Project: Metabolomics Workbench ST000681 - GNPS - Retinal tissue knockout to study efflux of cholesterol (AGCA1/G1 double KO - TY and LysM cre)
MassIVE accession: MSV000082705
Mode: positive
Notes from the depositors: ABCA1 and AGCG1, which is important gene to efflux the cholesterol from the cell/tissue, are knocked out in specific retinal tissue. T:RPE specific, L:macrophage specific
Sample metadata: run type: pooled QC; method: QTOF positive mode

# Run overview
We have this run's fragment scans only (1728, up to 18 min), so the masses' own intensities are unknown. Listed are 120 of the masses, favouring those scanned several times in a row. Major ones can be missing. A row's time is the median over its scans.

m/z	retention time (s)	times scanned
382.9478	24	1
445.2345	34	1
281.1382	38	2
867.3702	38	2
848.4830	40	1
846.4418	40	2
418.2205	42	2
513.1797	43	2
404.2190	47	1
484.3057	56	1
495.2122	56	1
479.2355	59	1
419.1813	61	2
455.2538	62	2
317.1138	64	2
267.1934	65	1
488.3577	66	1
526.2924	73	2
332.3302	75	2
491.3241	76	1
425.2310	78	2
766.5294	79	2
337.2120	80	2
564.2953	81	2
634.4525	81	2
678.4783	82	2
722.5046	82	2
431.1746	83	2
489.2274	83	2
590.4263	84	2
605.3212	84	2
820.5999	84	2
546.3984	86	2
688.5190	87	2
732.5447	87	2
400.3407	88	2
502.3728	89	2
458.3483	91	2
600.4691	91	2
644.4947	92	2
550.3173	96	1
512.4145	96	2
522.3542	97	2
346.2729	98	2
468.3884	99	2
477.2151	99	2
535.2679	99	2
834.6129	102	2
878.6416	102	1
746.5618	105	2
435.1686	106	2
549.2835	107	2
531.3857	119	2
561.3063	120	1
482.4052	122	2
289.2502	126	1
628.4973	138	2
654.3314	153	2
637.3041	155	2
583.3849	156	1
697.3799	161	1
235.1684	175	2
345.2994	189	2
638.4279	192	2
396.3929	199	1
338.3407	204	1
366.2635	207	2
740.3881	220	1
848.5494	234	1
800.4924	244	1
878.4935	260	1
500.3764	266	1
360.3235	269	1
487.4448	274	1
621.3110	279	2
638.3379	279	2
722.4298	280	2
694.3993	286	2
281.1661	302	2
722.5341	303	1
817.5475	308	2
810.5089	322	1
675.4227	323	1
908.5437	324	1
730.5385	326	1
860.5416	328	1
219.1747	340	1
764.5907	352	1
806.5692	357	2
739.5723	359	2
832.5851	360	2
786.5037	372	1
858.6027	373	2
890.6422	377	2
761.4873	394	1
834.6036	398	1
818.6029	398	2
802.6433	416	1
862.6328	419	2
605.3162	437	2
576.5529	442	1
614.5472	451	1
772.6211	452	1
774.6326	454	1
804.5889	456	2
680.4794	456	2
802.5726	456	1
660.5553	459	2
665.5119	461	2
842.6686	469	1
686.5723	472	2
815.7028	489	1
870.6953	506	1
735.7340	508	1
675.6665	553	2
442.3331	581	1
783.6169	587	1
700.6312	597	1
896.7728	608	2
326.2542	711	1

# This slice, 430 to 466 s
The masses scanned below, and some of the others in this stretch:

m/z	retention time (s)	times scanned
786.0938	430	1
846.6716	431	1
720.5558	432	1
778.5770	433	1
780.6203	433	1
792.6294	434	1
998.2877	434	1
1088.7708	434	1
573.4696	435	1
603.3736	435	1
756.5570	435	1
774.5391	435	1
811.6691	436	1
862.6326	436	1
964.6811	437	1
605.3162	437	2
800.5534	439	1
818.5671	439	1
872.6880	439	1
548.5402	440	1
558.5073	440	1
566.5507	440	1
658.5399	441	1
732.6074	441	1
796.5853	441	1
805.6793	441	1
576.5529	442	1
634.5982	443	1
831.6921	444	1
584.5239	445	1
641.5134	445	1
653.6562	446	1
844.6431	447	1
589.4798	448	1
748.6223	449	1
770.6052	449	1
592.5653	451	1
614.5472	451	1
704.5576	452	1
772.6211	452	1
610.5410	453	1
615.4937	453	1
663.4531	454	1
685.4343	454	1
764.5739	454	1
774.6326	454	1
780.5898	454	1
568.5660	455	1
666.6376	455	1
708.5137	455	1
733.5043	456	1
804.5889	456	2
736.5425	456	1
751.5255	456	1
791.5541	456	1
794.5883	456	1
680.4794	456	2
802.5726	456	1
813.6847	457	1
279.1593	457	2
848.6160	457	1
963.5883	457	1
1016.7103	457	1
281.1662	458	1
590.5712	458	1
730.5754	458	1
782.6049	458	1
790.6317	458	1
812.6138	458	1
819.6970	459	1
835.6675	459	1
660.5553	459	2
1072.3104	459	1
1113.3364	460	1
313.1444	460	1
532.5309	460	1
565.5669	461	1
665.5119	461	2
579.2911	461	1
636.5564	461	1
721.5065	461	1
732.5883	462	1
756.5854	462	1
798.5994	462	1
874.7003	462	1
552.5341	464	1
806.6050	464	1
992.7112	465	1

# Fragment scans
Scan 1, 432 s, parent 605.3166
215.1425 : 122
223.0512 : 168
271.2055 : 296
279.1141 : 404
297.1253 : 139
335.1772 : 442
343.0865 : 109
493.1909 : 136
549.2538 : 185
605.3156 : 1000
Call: Level 3: C33H50O6P2 | [M+H]+ | Bis (2,4-di-tert-butylphenyl) pentaerythritol diphosphite or isomer | CC(C)(C)c1ccc(OP2OCC3(CO2)COP(Oc2ccc(C(C)(C)C)cc2C(C)(C)C)OC3)c(C(C)(C)C)c1.
Fragment ions: 215.1425 C15H19O+; 223.0512 C11H12O3P+; 271.2055 C19H27O+; 279.1141 C15H20O3P+; 335.1772 C19H28O3P+; 605.3156 precursor

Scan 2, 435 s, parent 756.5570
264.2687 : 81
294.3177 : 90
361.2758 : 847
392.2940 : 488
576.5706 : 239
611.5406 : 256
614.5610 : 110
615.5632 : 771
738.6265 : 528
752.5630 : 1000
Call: Best ion formula, uncertain: C42H79NO8P+.
Fragment ions: 264.2687 C18H34N+; 576.5706 C38H74NO2+; 611.5406 C41H71O3+

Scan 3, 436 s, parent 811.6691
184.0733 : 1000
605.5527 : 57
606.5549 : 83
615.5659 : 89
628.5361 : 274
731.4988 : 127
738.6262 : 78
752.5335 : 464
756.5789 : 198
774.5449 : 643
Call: Likely formula C47H91N2O6P ([M+H]+, ion C47H92N2O6P+).

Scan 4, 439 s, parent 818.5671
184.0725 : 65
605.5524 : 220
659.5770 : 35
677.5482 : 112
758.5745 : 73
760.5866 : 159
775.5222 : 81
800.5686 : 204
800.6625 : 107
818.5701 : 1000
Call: Composition C45H82NNaO8P+; not identified further. Likely class: Glycerophospholipids. Another ion of the same compound would help confirm this.
Fragment ions: 775.5222 C43H77NaO8P+ loss of C2H5N; 818.5701 precursor

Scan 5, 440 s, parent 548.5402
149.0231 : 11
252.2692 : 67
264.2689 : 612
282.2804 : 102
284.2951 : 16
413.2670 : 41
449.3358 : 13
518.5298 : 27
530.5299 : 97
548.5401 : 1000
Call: Composition C36H70NO2+; not identified further. Likely class: Sphingolipids.
Fragment ions: 252.2692 C17H34N+; 264.2689 C18H34N+; 282.2804 C18H36NO+; 518.5298 C35H68NO+ loss of CH2O; 530.5299 C36H68NO+ loss of H2O; 548.5401 precursor

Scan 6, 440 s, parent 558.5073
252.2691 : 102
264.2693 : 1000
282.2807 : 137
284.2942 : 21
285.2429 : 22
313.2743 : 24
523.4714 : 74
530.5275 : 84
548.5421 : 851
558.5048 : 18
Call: Composition C33H68NO5+; not identified further. A better scan would help confirm this.
Fragment ions: 252.2691 C17H34N+; 264.2693 C18H34N+; 523.4714 C33H63O4+ loss of H2O + NH3; 558.5048 precursor

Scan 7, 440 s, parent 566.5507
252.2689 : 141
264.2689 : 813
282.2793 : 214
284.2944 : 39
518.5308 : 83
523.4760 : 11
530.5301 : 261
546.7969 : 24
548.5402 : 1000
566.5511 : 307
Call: Level 3: Cer 18:1;O2/18:0 | C36H71NO3 | [M+H]+.
Fragment ions: 252.2689 C17H34N+; 264.2689 C18H34N+; 282.2793 C18H36NO+; 518.5308 C35H68NO+ loss of CH4O2; 530.5301 C36H68NO+ loss of 2 H2O; 548.5402 C36H70NO2+ loss of H2O; 566.5511 precursor

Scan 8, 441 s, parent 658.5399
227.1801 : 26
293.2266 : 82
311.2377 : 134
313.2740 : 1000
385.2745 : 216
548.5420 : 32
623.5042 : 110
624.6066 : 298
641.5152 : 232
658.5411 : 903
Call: diacylglycerol; DG 16:0_22:6; C41H68O5; [M+NH4]+. Double-bond positions are not determined.
Fragment ions: 293.2266 C22H29+; 311.2377 C22H31O+; 313.2740 C19H37O3+; 385.2745 C25H37O3+; 623.5042 C41H67O4+ loss of H2O + NH3; 641.5152 C41H69O5+ loss of NH3; 658.5411 precursor

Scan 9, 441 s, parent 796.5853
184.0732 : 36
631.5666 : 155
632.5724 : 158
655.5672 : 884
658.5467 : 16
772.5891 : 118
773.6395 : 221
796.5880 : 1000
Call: Fragments are those of a phosphatidylethanolamine. Mass fits PE 40:4, C45H82NO8P, as [M+H]+.
Fragment ions: 631.5666 C41H75O4+; 655.5672 C43H75O4+; 796.5880 precursor

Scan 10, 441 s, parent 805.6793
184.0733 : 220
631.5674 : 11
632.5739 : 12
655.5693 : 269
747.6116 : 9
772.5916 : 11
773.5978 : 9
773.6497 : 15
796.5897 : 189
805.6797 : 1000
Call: A weak lead: SM 40:0;O3, C45H93N2O7P, [M+H]+.
Fragment ions: 184.0733 C5H15NO4P+; 632.5739 C37H79NO4P+; 773.6497 C44H90N2O6P+ loss of CH4O; 805.6797 precursor

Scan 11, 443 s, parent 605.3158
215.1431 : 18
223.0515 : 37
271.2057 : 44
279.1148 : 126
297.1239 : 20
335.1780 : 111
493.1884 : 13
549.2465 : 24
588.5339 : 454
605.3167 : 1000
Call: Composition C33H51O6P2+; not identified further.

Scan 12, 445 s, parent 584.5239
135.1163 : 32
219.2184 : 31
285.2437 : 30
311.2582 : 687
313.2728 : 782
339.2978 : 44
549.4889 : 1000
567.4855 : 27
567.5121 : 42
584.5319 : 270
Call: [M+NH4]+ of DG 16:0_16:1, C35H66O5 (rule-based lipid annotation).
Fragment ions: 311.2582 C19H35O3+; 313.2728 C19H37O3+; 549.4889 C35H65O4+ loss of H2O + NH3

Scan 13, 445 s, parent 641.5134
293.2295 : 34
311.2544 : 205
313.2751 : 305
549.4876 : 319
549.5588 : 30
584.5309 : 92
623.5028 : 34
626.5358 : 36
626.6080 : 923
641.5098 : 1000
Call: Elutes with scan 8, and together they fit one molecule, C41H68O5, as [M+NH4]+ there and [M+H]+ here. The ion is then C41H69O5+.

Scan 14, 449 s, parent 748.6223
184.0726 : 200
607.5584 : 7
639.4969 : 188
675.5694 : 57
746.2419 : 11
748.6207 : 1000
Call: Lipid: PC O-34:0 (C42H86NO7P, [M+H]+). Sum composition; the individual chains are not resolved.
Fragment ions: 184.0726 C5H15NO4P+; 675.5694 C39H80O6P+ loss of C3H7NO; 748.6207 precursor

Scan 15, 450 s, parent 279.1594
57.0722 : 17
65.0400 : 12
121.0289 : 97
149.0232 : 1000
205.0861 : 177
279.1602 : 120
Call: Likely formula C16H22O4 ([M+H]+, ion C16H23O4+).
Fragment ions: 121.0289 C7H5O2+; 149.0232 C8H5O3+; 205.0861 C12H13O3+ loss of C4H10O; 279.1602 precursor

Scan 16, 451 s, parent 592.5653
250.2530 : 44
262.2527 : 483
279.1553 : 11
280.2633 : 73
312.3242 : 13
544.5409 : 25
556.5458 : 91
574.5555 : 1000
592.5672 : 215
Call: Composition C38H74NO3+; not identified further.
Fragment ions: 250.2530 C17H32N+; 262.2527 C18H32N+; 280.2633 C18H34NO+; 556.5458 C38H70NO+ loss of 2 H2O; 574.5555 C38H72NO2+ loss of H2O; 592.5672 precursor

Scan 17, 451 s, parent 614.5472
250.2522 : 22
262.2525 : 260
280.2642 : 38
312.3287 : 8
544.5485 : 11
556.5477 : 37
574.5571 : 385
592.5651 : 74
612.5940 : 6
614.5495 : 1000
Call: Likely formula C38H73NO3 ([M+Na]+, ion C38H73NNaO3+).
Fragment ions: 250.2522 C17H32N+; 262.2525 C18H32N+; 280.2642 C18H34NO+; 556.5477 C38H70NO+; 574.5571 C38H72NO2+ loss of HNaO; 614.5495 precursor

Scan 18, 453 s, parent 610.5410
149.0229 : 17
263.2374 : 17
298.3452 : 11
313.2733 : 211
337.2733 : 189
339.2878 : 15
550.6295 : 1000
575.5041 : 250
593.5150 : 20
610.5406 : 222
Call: Fragments are those of a diacylglycerol. Mass fits DG 16:0_18:2, C37H68O5, as [M+NH4]+. Chain lengths come from the fragments; sn-positions and double-bond positions are open.
Fragment ions: 313.2733 C19H37O3+; 337.2733 C21H37O3+; 575.5041 C37H67O4+ loss of H2O + NH3; 610.5406 precursor

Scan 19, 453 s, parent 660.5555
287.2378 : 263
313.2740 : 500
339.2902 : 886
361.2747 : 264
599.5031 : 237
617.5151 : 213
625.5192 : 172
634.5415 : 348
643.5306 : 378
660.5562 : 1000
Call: Composition C41H74NO5+; not identified further.
Fragment ions: 287.2378 C20H31O+; 313.2740 C19H37O3+; 339.2902 C21H39O3+; 361.2747 C23H37O3+; 599.5031 C39H67O4+ loss of C2H7NO; 617.5151 C39H69O5+ loss of C2H5N; 625.5192 C41H69O4+ loss of H2O + NH3; 634.5415 C39H72NO5+ loss of C2H2; 643.5306 C41H71O5+ loss of NH3; 660.5562 precursor

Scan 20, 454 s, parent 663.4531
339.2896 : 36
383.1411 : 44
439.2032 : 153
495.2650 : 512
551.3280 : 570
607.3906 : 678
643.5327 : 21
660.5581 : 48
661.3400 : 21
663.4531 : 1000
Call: Level 2: Tris(2,4-di-tert-butylphenyl)phosphate | C42H63O4P | [M+H]+ | CC(C)(C)c1ccc(OP(=O)(Oc2ccc(C(C)(C)C)cc2C(C)(C)C)Oc2ccc(C(C)(C)C)cc2C(C)(C)C)c(C(C)(C)C)c1.
Fragment ions: 383.1411 C22H24O4P+; 439.2032 C26H32O4P+; 495.2650 C30H40O4P+; 551.3280 C34H48O4P+; 607.3906 C38H56O4P+ loss of C4H8; 663.4531 precursor

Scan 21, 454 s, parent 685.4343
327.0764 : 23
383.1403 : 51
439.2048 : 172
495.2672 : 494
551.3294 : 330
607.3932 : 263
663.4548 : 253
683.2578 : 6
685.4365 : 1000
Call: Appears at about the same time as scan 20, and together they fit one molecule, C42H63O4P, as [M+H]+ there and [M+Na]+ here. Level 3: C42H63O4P | [M+Na]+ | Tris(2,4-di-tert-butylphenyl)phosphate or isomer | CC(C)(C)c1ccc(OP(=O)(Oc2ccc(C(C)(C)C)cc2C(C)(C)C)Oc2ccc(C(C)(C)C)cc2C(C)(C)C)c(C(C)(C)C)c1.
Fragment ions: 383.1403 C22H24O4P+; 439.2048 C26H32O4P+; 495.2672 C30H40O4P+; 551.3294 C34H48O4P+; 607.3932 C38H56O4P+ loss of C4H7Na; 685.4365 precursor

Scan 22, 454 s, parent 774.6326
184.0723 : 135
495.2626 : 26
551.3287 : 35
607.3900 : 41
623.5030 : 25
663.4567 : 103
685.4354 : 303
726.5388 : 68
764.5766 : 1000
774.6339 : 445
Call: Best ion formula, uncertain: C44H89NO7P+. A better scan would help confirm this. Much of the strong signal is not assigned to this ion.

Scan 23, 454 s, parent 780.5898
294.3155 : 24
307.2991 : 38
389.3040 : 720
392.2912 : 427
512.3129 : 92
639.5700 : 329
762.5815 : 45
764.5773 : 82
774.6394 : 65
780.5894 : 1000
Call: A weak lead: PE O-40:5, C45H82NO7P, [M+H]+.
Fragment ions: 307.2991 C21H39O+; 389.3040 C25H41O3+; 392.2912 C20H43NO4P+; 512.3129 C27H47NO6P+; 639.5700 C43H75O3+; 762.5815 C45H81NO6P+ loss of H2O; 780.5894 precursor

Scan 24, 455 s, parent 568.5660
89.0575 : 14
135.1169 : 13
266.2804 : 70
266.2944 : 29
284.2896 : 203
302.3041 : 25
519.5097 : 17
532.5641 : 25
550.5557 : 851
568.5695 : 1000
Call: Cer 36:0;O2, C36H73NO3, [M+H]+ (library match). Sum composition; the individual chains are not resolved.
Fragment ions: 302.3041 C18H40NO2+; 550.5557 C36H72NO2+ loss of H2O; 568.5695 precursor

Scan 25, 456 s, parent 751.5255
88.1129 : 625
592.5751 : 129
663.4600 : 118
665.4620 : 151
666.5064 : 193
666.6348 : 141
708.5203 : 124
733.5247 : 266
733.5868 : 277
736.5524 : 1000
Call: Precursor loses HNCO to 708.5203. Low-mass fragments fit 88.1129 C5H14N+.

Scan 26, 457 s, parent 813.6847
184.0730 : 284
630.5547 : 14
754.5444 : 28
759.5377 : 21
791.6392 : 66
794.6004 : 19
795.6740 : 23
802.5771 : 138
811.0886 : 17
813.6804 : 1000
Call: sphingomyelin; SM 42:2;O2; C47H93N2O6P; [M+H]+.
Fragment ions: 184.0730 C5H15NO4P+; 630.5547 C37H77NO4P+; 795.6740 C47H92N2O5P+ loss of H2O; 813.6804 precursor

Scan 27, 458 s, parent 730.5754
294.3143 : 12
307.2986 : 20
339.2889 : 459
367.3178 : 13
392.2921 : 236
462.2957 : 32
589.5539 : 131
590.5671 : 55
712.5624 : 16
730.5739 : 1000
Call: Composition C41H81NO7P+; not identified further. Likely class: Glycerophospholipids.
Fragment ions: 307.2986 C21H39O+; 339.2889 C21H39O3+; 462.2957 C23H45NO6P+; 589.5539 C39H73O3+; 730.5739 precursor

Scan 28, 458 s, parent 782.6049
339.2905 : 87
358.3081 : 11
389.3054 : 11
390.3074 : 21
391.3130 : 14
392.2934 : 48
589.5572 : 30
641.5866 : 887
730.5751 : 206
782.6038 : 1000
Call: Likely formula C45H84NO7P ([M+H]+, ion C45H85NO7P+).
Fragment ions: 339.2905 C21H39O3+; 641.5866 C43H77O3+; 730.5751 C41H81NO7P+ loss of C4H4; 782.6038 precursor

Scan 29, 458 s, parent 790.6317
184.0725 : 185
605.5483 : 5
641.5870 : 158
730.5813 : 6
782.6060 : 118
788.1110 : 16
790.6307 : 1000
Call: phosphatidylcholine; PC 36:0; C44H88NO8P; [M+H]+. Sum composition; the individual chains are not resolved.
Fragment ions: 184.0725 C5H15NO4P+; 641.5870 C43H77O3+; 790.6307 precursor

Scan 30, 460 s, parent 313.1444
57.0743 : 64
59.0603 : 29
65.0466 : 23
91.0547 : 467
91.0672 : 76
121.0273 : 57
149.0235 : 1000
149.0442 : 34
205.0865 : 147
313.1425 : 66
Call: Likely Benzyl butyl phthalate, CCCCOC(=O)c1ccccc1C(=O)OCc1ccccc1 or a close isomer (C19H20O4, [M+H]+).
Ranked candidates for C19H20O4 [M+H]+: 44% Benzyl butyl phthalate, CCCCOC(=O)c1ccccc1C(=O)OCc1ccccc1; 56% not listed
Fragment ions: 91.0547 C7H7+; 121.0273 C7H5O2+; 149.0235 C8H5O3+; 205.0865 C12H13O3+; 313.1425 precursor

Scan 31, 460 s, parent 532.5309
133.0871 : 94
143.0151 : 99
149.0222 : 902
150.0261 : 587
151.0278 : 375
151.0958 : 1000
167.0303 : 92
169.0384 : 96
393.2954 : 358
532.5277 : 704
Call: [M+NH4]+ of C32H66O4; a weak lead is 2-[2-(2-hexacosoxyethoxy)ethoxy]ethanol, CCCCCCCCCCCCCCCCCCCCCCCCCCOCCOCCOCCO or something close to it.

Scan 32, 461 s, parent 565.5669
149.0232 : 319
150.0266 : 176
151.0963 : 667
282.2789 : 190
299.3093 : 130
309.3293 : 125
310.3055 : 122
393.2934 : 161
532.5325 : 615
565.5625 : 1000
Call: Composition C36H73N2O2+; not identified further. A better scan would help confirm this.

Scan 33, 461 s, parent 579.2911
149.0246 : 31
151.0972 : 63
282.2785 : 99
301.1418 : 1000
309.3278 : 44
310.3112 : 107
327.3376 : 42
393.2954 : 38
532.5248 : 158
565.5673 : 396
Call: Composition C32H44NaO8+; not identified further.
Fragment ions: 151.0972 C6H15O4+

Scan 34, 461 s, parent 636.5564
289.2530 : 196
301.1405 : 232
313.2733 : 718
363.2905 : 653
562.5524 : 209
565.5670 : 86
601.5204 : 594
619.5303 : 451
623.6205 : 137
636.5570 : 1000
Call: Composition C39H74NO5+; not identified further.
Fragment ions: 289.2530 C20H33O+; 313.2733 C19H37O3+; 363.2905 C23H39O3+; 562.5524 C37H72NO2+ loss of C2H2O3; 601.5204 C39H69O4+ loss of H2O + NH3; 619.5303 C39H71O5+ loss of NH3; 636.5570 precursor

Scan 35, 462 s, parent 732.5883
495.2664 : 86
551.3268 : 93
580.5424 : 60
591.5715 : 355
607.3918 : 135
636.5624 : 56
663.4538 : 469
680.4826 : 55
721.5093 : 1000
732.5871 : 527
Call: Best ion formula, uncertain: C41H83NO7P+. Much of the strong signal is not assigned to this ion.

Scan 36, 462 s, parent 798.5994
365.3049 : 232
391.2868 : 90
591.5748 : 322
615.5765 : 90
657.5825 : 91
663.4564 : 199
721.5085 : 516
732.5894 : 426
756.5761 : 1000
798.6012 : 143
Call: Best ion formula, uncertain: C45H85NO8P+. Much of the strong signal is not assigned to this ion.

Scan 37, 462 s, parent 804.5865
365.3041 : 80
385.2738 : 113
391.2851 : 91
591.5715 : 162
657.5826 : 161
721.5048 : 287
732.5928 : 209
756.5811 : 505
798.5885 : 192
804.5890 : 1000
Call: Appears at about the same time as scan 28, and the two masses fit one molecule, C45H84NO7P, as [M+H]+ there and [M+Na]+ here. The ion is then C45H84NNaO7P+.
Fragment ions: 385.2738 C25H37O3+; 391.2851 C24H39O4+; 721.5048 C39H73NNaO7P+•; 732.5928 C41H83NO7P+ loss of C4HNa; 804.5890 precursor

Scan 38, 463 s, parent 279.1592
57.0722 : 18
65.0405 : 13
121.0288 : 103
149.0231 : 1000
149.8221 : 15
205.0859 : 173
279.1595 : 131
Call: Likely formula C16H22O4 ([M+H]+, ion C16H23O4+).
Ranked candidates for C16H22O4 [M+H]+: 49% Octyl hydrogen phthalate, CCCCCCCCOC(=O)c1ccccc1C(=O)O; 9% Dibutyl phthalate, CCCCOC(=O)c1ccccc1C(=O)OCCCC; 4% Diisobutyl phthalate, CC(C)COC(=O)c1ccccc1C(=O)OCC(C)C; 38% not listed
Fragment ions: 121.0288 C7H5O2+; 149.0231 C8H5O3+; 205.0859 C12H13O3+ loss of C4H10O; 279.1595 precursor

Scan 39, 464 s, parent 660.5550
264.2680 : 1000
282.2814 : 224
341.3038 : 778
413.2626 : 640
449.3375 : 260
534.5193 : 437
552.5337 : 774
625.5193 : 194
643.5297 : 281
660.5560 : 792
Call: Composition C41H74NO5+; not identified further.
Fragment ions: 264.2680 C18H34N+; 341.3038 C21H41O3+; 552.5337 C35H70NO3+; 625.5193 C41H69O4+ loss of H2O + NH3; 643.5297 C41H71O5+ loss of NH3; 660.5560 precursor

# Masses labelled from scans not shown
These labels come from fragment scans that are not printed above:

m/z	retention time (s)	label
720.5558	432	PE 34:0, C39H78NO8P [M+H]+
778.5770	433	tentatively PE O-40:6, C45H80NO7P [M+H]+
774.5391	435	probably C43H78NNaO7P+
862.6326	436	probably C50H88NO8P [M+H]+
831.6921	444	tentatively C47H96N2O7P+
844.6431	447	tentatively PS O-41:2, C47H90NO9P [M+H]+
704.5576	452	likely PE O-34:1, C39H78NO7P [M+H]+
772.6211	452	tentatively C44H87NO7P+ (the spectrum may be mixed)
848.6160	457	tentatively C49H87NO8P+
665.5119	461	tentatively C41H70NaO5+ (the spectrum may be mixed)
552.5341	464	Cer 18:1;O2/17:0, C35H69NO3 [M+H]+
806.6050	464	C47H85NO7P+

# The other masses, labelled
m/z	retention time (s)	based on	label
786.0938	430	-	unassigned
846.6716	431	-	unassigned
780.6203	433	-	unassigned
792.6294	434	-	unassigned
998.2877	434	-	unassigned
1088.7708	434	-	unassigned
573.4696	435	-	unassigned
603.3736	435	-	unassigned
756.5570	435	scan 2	tentatively C42H79NO8P+
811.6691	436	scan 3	probably C47H91N2O6P [M+H]+
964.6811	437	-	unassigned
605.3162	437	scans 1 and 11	tentatively Bis (2,4-di-tert-butylphenyl) pentaerythritol diphosphite or an isomer, C33H50O6P2 [M+H]+, usually a lab contaminant
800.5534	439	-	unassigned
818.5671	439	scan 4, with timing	probably [M+Na]+ of the molecule that gives 796.5853 (PE 40:4)
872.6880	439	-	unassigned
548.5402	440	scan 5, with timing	probably [M+H-H2O]+ of the molecule that gives 566.5507 (Cer 18:1;O2/18:0)
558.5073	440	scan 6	probably C33H68NO5+
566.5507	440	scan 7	Cer 18:1;O2/18:0, C36H71NO3 [M+H]+
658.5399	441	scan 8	DG 16:0_22:6, C41H68O5 [M+NH4]+
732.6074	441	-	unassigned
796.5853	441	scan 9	PE 40:4, C45H82NO8P [M+H]+
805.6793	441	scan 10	tentatively SM 40:0;O3, C45H93N2O7P [M+H]+
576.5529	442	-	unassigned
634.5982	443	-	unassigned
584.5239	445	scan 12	DG 16:0_16:1, C35H66O5 [M+NH4]+
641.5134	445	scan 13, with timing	probably [M+H]+ of the molecule that gives 658.5399 (DG 16:0_22:6)
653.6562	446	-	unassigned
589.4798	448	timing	probably [M+Na]+ of the molecule that gives 584.5239 (DG 16:0_16:1)
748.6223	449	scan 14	PC O-34:0, C42H86NO7P [M+H]+
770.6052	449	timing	probably [M+Na]+ of the molecule that gives 748.6223 (PC O-34:0)
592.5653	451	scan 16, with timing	probably [M+H]+ of the molecule that gives 614.5472 (C38H73NO3)
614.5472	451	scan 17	probably C38H73NO3 [M+Na]+
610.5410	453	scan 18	DG 16:0_18:2, C37H68O5 [M+NH4]+
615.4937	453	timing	probably [M+Na]+ of the molecule that gives 610.5410 (DG 16:0_18:2)
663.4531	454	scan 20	putatively Tris(2,4-di-tert-butylphenyl)phosphate, C42H63O4P [M+H]+, usually a lab contaminant
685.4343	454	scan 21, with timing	probably [M+Na]+ of the molecule that gives 663.4531 (putatively Tris(2,4-di-tert-butylphenyl)phosphate), usually a lab contaminant
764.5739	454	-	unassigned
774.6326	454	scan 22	tentatively C44H89NO7P+ (the spectrum may be mixed)
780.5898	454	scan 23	tentatively PE O-40:5, C45H82NO7P [M+H]+
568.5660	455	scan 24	putatively Cer 36:0;O2, C36H73NO3 [M+H]+
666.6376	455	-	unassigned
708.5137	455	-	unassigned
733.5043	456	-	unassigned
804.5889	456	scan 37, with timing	probably [M+Na]+ of the molecule that gives 782.6049 (C45H84NO7P)
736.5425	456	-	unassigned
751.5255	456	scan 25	unassigned
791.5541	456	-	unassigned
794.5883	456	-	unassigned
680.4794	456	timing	probably [M+NH4]+ of the molecule that gives 663.4531 (putatively Tris(2,4-di-tert-butylphenyl)phosphate), usually a lab contaminant
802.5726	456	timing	probably [M+Na]+ of the molecule that gives 780.5898 (tentatively PE O-40:5)
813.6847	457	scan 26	SM 42:2;O2, C47H93N2O6P [M+H]+
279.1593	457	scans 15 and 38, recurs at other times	probably C16H22O4 [M+H]+ (perhaps background, or a peak's tail)
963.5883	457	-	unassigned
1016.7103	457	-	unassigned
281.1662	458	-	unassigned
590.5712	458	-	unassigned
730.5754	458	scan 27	C41H81NO7P+
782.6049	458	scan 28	probably C45H84NO7P [M+H]+
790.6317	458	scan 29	PC 36:0, C44H88NO8P [M+H]+
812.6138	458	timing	probably [M+Na]+ of the molecule that gives 790.6317 (PC 36:0)
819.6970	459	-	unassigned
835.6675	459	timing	probably [M+Na]+ of the molecule that gives 813.6847 (SM 42:2;O2)
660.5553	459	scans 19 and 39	C41H74NO5+
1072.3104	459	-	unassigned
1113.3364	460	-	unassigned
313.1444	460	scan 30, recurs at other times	likely Benzyl butyl phthalate or an isomer, C19H20O4 [M+H]+, usually a lab contaminant (perhaps background, or a peak's tail)
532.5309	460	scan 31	tentatively 2-[2-(2-hexacosoxyethoxy)ethoxy]ethanol or an isomer, C32H66O4 [M+NH4]+, usually a lab contaminant
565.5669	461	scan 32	probably C36H73N2O2+
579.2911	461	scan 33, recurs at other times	C32H44NaO8+ (perhaps background, or a peak's tail)
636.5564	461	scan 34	C39H74NO5+
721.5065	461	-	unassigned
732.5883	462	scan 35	tentatively C41H83NO7P+ (the spectrum may be mixed)
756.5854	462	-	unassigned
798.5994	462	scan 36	tentatively C45H85NO8P+ (the spectrum may be mixed)
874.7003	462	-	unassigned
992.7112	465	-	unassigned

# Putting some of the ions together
- At 440 s, 2 masses probably come from one molecule, Cer 18:1;O2/18:0 (C36H71NO3): 566.5507 [M+H]+ and 548.5402 [M+H-H2O]+.
- At 441 s, 2 masses probably come from one molecule, DG 16:0_22:6 (C41H68O5): 658.5399 [M+NH4]+ and 641.5134 [M+H]+.
- At 441 s, 2 masses probably come from one molecule, PE 40:4 (C45H82NO8P): 796.5853 [M+H]+ and 818.5671 [M+Na]+.
- At 445 s, 2 masses probably come from one molecule, DG 16:0_16:1 (C35H66O5): 584.5239 [M+NH4]+ and 589.4798 [M+Na]+.
- At 449 s, 2 masses probably come from one molecule, PC O-34:0 (C42H86NO7P): 748.6223 [M+H]+ and 770.6052 [M+Na]+.
- At 451 s, 2 masses probably come from one molecule, C38H73NO3: 614.5472 [M+Na]+ and 592.5653 [M+H]+.
- At 453 s, 2 masses probably come from one molecule, DG 16:0_18:2 (C37H68O5): 610.5410 [M+NH4]+ and 615.4937 [M+Na]+.
- At 454 s, 3 masses probably come from one molecule, putatively Tris(2,4-di-tert-butylphenyl)phosphate (C42H63O4P), usually a lab contaminant: 663.4531 [M+H]+, 685.4343 [M+Na]+ and 680.4794 [M+NH4]+.
- At 454 s, 2 masses probably come from one molecule, tentatively PE O-40:5 (C45H82NO7P): 780.5898 [M+H]+ and 802.5726 [M+Na]+.
- At 457 s, 2 masses probably come from one molecule, SM 42:2;O2 (C47H93N2O6P): 813.6847 [M+H]+ and 835.6675 [M+Na]+.
- At 458 s, 2 masses probably come from one molecule, C45H84NO7P: 782.6049 [M+H]+ and 804.5889 [M+Na]+.
- At 458 s, 2 masses probably come from one molecule, PC 36:0 (C44H88NO8P): 790.6317 [M+H]+ and 812.6138 [M+Na]+.